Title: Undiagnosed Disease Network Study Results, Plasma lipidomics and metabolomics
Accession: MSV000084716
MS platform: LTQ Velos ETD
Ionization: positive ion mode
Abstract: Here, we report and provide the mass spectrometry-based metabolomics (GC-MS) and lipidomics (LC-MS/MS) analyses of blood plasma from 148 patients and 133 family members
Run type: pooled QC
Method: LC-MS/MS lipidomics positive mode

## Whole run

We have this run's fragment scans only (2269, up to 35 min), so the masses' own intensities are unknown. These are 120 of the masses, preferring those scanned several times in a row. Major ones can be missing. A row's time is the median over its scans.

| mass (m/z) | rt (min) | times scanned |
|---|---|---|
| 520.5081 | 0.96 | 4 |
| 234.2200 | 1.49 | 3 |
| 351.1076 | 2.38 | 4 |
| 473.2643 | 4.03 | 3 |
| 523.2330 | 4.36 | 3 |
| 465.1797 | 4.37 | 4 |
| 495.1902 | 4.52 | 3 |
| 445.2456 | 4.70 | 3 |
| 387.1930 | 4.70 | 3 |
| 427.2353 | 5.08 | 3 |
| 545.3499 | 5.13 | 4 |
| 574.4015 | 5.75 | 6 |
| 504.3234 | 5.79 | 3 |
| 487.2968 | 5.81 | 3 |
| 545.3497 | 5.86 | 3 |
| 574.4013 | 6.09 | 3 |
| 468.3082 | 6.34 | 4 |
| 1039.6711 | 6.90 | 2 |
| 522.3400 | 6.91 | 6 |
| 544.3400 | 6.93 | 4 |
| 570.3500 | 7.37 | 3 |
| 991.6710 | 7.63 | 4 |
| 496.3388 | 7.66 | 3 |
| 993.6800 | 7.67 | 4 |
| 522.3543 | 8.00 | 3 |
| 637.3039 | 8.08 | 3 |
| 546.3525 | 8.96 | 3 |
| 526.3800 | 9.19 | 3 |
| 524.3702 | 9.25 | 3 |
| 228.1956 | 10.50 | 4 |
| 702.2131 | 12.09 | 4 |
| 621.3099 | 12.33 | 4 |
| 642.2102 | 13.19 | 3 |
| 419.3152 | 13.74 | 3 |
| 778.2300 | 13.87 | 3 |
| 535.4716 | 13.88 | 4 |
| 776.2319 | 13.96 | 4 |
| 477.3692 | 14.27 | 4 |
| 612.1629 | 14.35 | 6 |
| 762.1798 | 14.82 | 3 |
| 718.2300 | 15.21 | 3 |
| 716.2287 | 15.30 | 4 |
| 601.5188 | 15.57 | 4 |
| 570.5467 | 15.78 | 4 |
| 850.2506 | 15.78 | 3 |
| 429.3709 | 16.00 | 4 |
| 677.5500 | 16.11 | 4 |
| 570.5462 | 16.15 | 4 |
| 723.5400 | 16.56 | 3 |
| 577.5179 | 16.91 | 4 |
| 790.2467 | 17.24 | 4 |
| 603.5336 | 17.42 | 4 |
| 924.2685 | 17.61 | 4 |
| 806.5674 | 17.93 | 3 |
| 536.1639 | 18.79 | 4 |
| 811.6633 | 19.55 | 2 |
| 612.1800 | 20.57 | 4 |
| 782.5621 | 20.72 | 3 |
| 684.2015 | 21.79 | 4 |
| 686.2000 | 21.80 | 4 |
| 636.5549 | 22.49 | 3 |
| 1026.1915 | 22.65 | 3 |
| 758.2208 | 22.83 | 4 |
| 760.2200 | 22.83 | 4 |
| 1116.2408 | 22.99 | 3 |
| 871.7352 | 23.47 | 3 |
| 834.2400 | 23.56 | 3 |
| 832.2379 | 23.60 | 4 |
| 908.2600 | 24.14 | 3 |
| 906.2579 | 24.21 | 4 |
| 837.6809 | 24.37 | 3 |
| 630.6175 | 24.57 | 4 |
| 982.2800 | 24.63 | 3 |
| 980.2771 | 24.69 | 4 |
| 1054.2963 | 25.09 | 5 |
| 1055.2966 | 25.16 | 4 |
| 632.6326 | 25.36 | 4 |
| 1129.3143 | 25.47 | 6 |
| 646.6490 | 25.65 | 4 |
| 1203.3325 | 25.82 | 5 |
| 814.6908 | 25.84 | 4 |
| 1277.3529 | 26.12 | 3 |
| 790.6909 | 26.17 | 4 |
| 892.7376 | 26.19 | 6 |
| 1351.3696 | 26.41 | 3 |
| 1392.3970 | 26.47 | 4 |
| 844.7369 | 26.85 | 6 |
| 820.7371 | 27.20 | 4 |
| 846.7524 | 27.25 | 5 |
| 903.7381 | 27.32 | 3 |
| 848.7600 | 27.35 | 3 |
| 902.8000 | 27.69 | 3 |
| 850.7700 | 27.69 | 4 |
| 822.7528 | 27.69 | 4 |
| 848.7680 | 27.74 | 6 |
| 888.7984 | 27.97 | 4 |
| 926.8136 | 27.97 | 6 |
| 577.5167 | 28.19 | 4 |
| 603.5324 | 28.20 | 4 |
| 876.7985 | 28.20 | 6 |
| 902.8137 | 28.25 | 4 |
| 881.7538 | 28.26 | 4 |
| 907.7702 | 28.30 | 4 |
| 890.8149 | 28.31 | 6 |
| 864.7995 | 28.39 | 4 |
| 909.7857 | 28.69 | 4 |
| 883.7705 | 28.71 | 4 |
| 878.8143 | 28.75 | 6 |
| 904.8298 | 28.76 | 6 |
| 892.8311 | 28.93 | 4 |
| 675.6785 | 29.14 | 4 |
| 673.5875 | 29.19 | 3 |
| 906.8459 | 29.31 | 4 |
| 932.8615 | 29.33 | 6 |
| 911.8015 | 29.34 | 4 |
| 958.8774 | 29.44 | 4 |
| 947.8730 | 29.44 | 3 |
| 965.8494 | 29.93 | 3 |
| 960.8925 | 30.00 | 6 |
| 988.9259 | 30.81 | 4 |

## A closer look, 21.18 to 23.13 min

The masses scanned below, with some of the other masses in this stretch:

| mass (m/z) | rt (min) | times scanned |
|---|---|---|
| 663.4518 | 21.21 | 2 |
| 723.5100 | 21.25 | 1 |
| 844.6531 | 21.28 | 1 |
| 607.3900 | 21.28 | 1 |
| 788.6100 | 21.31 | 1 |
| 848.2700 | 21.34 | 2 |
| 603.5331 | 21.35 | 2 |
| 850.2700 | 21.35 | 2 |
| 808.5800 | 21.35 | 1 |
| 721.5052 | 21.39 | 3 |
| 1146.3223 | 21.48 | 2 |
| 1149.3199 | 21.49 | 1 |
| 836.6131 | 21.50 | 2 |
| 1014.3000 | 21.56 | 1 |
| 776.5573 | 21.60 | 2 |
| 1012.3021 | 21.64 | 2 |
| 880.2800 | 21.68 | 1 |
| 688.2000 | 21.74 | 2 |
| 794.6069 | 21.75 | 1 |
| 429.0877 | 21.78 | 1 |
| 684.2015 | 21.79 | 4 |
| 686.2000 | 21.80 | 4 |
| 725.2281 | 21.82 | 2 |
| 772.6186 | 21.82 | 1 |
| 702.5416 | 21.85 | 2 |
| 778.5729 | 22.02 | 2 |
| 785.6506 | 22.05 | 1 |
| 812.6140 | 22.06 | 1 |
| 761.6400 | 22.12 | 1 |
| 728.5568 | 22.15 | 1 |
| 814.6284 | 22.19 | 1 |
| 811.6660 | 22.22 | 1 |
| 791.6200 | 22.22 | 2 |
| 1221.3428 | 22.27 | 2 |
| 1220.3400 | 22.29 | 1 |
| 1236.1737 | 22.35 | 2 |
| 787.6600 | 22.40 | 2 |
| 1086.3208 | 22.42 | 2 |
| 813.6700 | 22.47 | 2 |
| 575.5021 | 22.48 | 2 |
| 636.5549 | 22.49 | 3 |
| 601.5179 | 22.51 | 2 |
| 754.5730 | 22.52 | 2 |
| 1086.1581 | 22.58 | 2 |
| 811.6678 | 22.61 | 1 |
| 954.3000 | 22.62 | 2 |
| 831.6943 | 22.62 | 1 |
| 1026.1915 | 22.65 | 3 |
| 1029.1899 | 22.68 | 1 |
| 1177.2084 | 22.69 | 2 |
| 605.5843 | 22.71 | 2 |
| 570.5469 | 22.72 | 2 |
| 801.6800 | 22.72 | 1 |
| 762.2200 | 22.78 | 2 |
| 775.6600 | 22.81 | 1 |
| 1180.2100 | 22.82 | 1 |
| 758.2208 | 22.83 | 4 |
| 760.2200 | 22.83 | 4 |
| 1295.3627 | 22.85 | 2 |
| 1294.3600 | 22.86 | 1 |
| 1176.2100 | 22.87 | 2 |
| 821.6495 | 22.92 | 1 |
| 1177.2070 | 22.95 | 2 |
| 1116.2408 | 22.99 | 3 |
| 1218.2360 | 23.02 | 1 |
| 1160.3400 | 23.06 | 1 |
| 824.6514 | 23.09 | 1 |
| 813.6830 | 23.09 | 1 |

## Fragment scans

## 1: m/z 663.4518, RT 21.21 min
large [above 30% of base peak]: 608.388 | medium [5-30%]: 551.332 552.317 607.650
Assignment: Composition C42H64O4P+; not identified further. A better scan would help confirm this. Some main peaks are unassigned, so the spectrum may be mixed.

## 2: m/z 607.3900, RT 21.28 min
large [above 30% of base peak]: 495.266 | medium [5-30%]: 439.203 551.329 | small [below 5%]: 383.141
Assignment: C38H56O4P+; most likely C38H55O4P as [M+H]+. No structure assigned. Estimated probability 0.88. Likely class: Organic phosphoric acids and derivatives.
Fragment ions: 439.203 C26H32O4P+ | 495.266 C30H40O4P+ | 551.329 C34H48O4P+ (C4H8 lost)
Possible structures for C38H55O4P [M+H]+ (probability): CC(C)(C)c1ccc(OP(=O)(Oc2ccc(C(C)(C)C)cc2C(C)(C)C)Oc2ccc(C(C)(C)C)cc2C(C)(C)C)cc1 (in silico) 0.16 | (2-tert-butylphenyl) bis(2,4-ditert-butylphenyl) phosphate, CC(C)(C)c1ccc(OP(=O)(Oc2ccccc2C(C)(C)C)Oc2ccc(C(C)(C)C)cc2C(C)(C)C)c(C(C)(C)C)c1 0.04 | something else 0.80

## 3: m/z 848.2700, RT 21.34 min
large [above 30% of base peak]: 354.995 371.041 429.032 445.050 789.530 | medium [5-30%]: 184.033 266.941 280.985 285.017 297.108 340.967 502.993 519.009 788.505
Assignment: Likely siloxane background ion. A better scan would help confirm this. Estimated probability 0.93.

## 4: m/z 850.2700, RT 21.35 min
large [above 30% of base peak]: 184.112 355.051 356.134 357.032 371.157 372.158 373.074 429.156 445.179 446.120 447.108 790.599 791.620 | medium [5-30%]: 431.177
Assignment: Likely siloxane background ion. A better scan would help confirm this. Estimated probability 0.93.

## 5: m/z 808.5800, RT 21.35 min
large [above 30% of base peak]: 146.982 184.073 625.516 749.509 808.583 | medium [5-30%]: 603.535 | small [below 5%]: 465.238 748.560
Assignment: Tentative composition C44H84NNaO8P+. Estimated probability 0.64. Likely class: Glycerophospholipids.
Fragment ions: 146.982 C2H5NaO4P+ | 749.509 C41H75NaO8P+ (C3H9N lost) | 808.583 C44H84NNaO8P+ precursor

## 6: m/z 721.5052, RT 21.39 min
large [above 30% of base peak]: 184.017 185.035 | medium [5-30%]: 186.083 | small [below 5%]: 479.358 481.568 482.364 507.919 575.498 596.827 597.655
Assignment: Tentative composition C38H73O12+. A better scan would help confirm this. Some main peaks are unassigned, so the spectrum may be mixed.

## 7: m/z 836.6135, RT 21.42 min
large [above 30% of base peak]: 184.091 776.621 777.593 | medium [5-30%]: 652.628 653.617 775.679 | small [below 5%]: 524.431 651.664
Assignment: Tentative composition C48H87NO8P+. A better scan would help confirm this. Some main peaks are unassigned, so the spectrum may be mixed.

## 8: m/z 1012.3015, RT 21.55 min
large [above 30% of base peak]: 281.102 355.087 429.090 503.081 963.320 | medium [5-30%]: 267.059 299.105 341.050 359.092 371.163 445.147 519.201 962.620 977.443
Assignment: Likely siloxane background ion. A better scan would help confirm this. Estimated probability 0.93.

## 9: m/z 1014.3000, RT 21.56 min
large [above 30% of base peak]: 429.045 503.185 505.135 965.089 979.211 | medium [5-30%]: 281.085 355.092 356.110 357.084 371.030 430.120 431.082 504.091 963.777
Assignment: Likely siloxane background ion. A better scan would help confirm this. Estimated probability 0.93.

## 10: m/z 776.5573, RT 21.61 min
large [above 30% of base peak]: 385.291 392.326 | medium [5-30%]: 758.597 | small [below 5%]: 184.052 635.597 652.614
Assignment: Tentative composition C45H79NO7P+. Estimated probability 0.79. Likely class: Glycerophospholipids. A better scan would help confirm this.
Fragment ions: 392.326 C25H44O3+•

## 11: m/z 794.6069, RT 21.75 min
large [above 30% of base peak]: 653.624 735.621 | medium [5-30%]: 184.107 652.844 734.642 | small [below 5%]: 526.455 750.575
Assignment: Tentative composition C46H85NO7P+. A better scan would help confirm this. Estimated probability 0.78.
Fragment ions: 653.624 C45H81O2+

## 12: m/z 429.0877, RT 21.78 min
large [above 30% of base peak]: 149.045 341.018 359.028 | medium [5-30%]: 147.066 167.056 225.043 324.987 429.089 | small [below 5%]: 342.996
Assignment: Likely siloxane background ion. Estimated probability 0.95.

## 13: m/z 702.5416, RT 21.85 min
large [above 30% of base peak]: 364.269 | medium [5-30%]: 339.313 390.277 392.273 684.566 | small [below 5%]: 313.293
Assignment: Composition C39H77NO7P+; not identified further. A better scan would help confirm this.

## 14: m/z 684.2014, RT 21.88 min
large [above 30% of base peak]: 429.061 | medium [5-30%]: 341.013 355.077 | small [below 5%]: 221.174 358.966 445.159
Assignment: Likely siloxane background ion. A better scan would help confirm this. Estimated probability 0.93.

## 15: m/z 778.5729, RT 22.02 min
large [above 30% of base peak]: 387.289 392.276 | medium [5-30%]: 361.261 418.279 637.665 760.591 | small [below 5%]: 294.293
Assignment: Tentative composition C45H81NO7P+.

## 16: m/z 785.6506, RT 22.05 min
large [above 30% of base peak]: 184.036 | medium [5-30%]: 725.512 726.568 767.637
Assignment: C45H90N2O6P+; most likely C45H89N2O6P as [M+H]+. No structure assigned. A better scan would help confirm this. Estimated probability 0.71.
Fragment ions: 184.036 C4H11NO5P+

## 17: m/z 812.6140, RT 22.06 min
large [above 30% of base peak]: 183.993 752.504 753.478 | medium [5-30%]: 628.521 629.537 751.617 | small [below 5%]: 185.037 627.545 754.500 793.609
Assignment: Tentative composition C46H87NO8P+. A better scan would help confirm this. Some main peaks are unassigned, so the spectrum may be mixed.

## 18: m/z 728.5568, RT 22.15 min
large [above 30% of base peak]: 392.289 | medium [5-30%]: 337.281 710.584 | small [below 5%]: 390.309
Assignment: Composition C41H79NO7P+; not identified further.

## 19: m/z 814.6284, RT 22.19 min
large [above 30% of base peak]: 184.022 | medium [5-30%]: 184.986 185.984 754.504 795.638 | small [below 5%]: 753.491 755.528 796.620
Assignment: Composition C46H89NO8P+; not identified further. A better scan would help confirm this.

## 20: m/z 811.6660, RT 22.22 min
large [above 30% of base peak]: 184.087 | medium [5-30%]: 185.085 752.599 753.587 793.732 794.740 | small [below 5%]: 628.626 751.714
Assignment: Tentative composition C47H92N2O6P+. A better scan would help confirm this.

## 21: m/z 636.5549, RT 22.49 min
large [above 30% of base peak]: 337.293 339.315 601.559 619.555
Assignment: Composition C39H74NO5+; not identified further. A better scan would help confirm this.

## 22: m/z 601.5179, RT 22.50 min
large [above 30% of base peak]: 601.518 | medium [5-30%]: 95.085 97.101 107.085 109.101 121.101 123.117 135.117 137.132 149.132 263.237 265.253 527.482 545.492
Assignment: Tentative composition C39H69O4+. Estimated probability 0.85.
Fragment ions: 95.085 C7H11+ | 97.101 C7H13+ | 107.085 C8H11+ | 109.101 C8H13+ | 121.101 C9H13+ | 123.117 C9H15+ | 135.117 C10H15+ | 137.132 C10H17+ | 149.132 C11H17+ | 263.237 C18H31O+ | 265.253 C18H33O+ | 527.482 C36H63O2+ (C3H6O2 lost) | 545.492 C36H65O3+ (C3H4O lost) | 601.518 C39H69O4+ precursor

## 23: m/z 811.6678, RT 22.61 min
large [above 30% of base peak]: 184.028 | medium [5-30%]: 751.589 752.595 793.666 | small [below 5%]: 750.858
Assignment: Tentatively the lipid SM 42:3;O2 (C47H91N2O6P, [M+H]+). A better scan would help confirm this. Estimated probability 0.67.
Fragment ions: 184.028 C8H9O3P+• | 751.589 C44H82NO6P+• | 752.595 C44H83NO6P+ (C3H9N lost)

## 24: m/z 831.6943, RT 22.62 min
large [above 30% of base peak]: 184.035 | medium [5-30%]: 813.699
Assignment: Tentative composition C47H96N2O7P+. Another ion of the same compound would help confirm this.

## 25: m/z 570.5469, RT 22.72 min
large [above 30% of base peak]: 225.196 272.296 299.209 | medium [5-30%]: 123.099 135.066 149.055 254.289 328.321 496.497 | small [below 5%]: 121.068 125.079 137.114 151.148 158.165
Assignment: Tentative composition C35H72NO4+. A better scan would help confirm this.

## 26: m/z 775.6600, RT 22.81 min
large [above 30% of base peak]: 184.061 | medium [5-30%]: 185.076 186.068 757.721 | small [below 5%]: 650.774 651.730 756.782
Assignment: Tentative composition C44H90N2O6P+. The selected precursor is its M+2 isotope peak.

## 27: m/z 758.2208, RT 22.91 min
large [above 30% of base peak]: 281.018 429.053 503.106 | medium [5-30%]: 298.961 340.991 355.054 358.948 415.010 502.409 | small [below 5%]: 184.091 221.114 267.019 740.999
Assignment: Likely siloxane background ion. A better scan would help confirm this. Estimated probability 0.93.

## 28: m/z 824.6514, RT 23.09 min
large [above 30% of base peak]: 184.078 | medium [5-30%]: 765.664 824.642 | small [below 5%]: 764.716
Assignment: Tentative composition C48H91NO7P+. Some main peaks are unassigned, so the spectrum may be mixed.

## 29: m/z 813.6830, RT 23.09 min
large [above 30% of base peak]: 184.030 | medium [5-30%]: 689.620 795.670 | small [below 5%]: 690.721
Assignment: Tentative composition C47H94N2O6P+. A better scan would help confirm this.

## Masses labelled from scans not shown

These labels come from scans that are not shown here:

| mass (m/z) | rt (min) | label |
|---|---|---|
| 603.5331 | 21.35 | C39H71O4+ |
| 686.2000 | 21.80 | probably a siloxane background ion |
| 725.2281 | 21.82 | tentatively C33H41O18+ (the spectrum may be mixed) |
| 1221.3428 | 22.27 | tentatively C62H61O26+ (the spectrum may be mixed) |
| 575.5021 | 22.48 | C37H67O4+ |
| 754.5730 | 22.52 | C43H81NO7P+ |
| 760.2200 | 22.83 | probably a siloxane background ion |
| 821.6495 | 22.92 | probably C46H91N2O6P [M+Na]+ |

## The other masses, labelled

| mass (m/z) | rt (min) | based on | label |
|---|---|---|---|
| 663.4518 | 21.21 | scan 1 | probably C42H64O4P+ (the spectrum may be mixed) |
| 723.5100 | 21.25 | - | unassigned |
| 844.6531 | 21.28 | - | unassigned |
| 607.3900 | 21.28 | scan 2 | probably C38H55O4P [M+H]+ |
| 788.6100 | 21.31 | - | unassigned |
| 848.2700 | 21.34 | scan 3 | probably a siloxane background ion |
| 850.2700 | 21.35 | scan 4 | probably a siloxane background ion |
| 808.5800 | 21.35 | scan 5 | tentatively C44H84NNaO8P+ |
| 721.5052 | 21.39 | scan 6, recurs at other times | tentatively C38H73O12+ (the spectrum may be mixed) (perhaps background, or a peak's tail) |
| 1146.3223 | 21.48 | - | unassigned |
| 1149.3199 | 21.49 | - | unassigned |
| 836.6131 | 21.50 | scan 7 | tentatively C48H87NO8P+ (the spectrum may be mixed) |
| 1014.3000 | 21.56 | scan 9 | probably a siloxane background ion |
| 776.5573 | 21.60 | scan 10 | tentatively C45H79NO7P+ |
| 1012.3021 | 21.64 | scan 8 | probably a siloxane background ion |
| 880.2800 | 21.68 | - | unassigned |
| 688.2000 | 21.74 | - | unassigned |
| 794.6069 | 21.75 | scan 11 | tentatively C46H85NO7P+ |
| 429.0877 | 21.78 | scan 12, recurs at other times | probably a siloxane background ion (perhaps background, or a peak's tail) |
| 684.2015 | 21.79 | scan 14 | probably a siloxane background ion |
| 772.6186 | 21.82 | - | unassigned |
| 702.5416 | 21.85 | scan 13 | probably C39H77NO7P+ |
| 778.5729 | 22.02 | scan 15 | tentatively C45H81NO7P+ |
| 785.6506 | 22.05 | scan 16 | probably C45H89N2O6P [M+H]+ |
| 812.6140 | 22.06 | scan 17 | tentatively C46H87NO8P+ (the spectrum may be mixed) |
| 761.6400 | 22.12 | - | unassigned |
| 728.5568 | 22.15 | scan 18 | probably C41H79NO7P+ |
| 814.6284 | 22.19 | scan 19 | probably C46H89NO8P+ |
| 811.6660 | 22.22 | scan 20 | tentatively C47H92N2O6P+ |
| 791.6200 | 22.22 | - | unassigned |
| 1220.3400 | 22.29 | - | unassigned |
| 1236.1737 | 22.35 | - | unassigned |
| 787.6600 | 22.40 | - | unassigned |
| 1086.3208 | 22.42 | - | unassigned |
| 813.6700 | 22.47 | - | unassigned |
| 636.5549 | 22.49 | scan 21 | probably C39H74NO5+ |
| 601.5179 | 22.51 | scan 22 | tentatively C39H69O4+ |
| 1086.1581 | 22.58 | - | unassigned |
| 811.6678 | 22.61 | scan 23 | tentatively SM 42:3;O2, C47H91N2O6P [M+H]+ |
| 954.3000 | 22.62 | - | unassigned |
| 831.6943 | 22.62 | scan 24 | tentatively C47H96N2O7P+ |
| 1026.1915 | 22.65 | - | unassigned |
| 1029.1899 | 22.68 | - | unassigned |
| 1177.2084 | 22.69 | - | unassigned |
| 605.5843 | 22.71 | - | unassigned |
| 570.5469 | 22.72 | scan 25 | tentatively C35H72NO4+ |
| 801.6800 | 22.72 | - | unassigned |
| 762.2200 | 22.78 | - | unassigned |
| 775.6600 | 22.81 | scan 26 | perhaps an isotope peak of C44H90N2O6P+ |
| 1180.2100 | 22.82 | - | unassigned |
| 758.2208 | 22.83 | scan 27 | probably a siloxane background ion |
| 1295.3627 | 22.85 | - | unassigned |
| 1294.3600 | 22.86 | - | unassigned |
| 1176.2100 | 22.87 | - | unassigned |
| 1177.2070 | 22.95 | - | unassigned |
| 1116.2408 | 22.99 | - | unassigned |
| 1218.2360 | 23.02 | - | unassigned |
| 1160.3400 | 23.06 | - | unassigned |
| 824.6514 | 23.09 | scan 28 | tentatively C48H91NO7P+ (the spectrum may be mixed) |
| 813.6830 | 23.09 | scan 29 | tentatively C47H94N2O6P+ |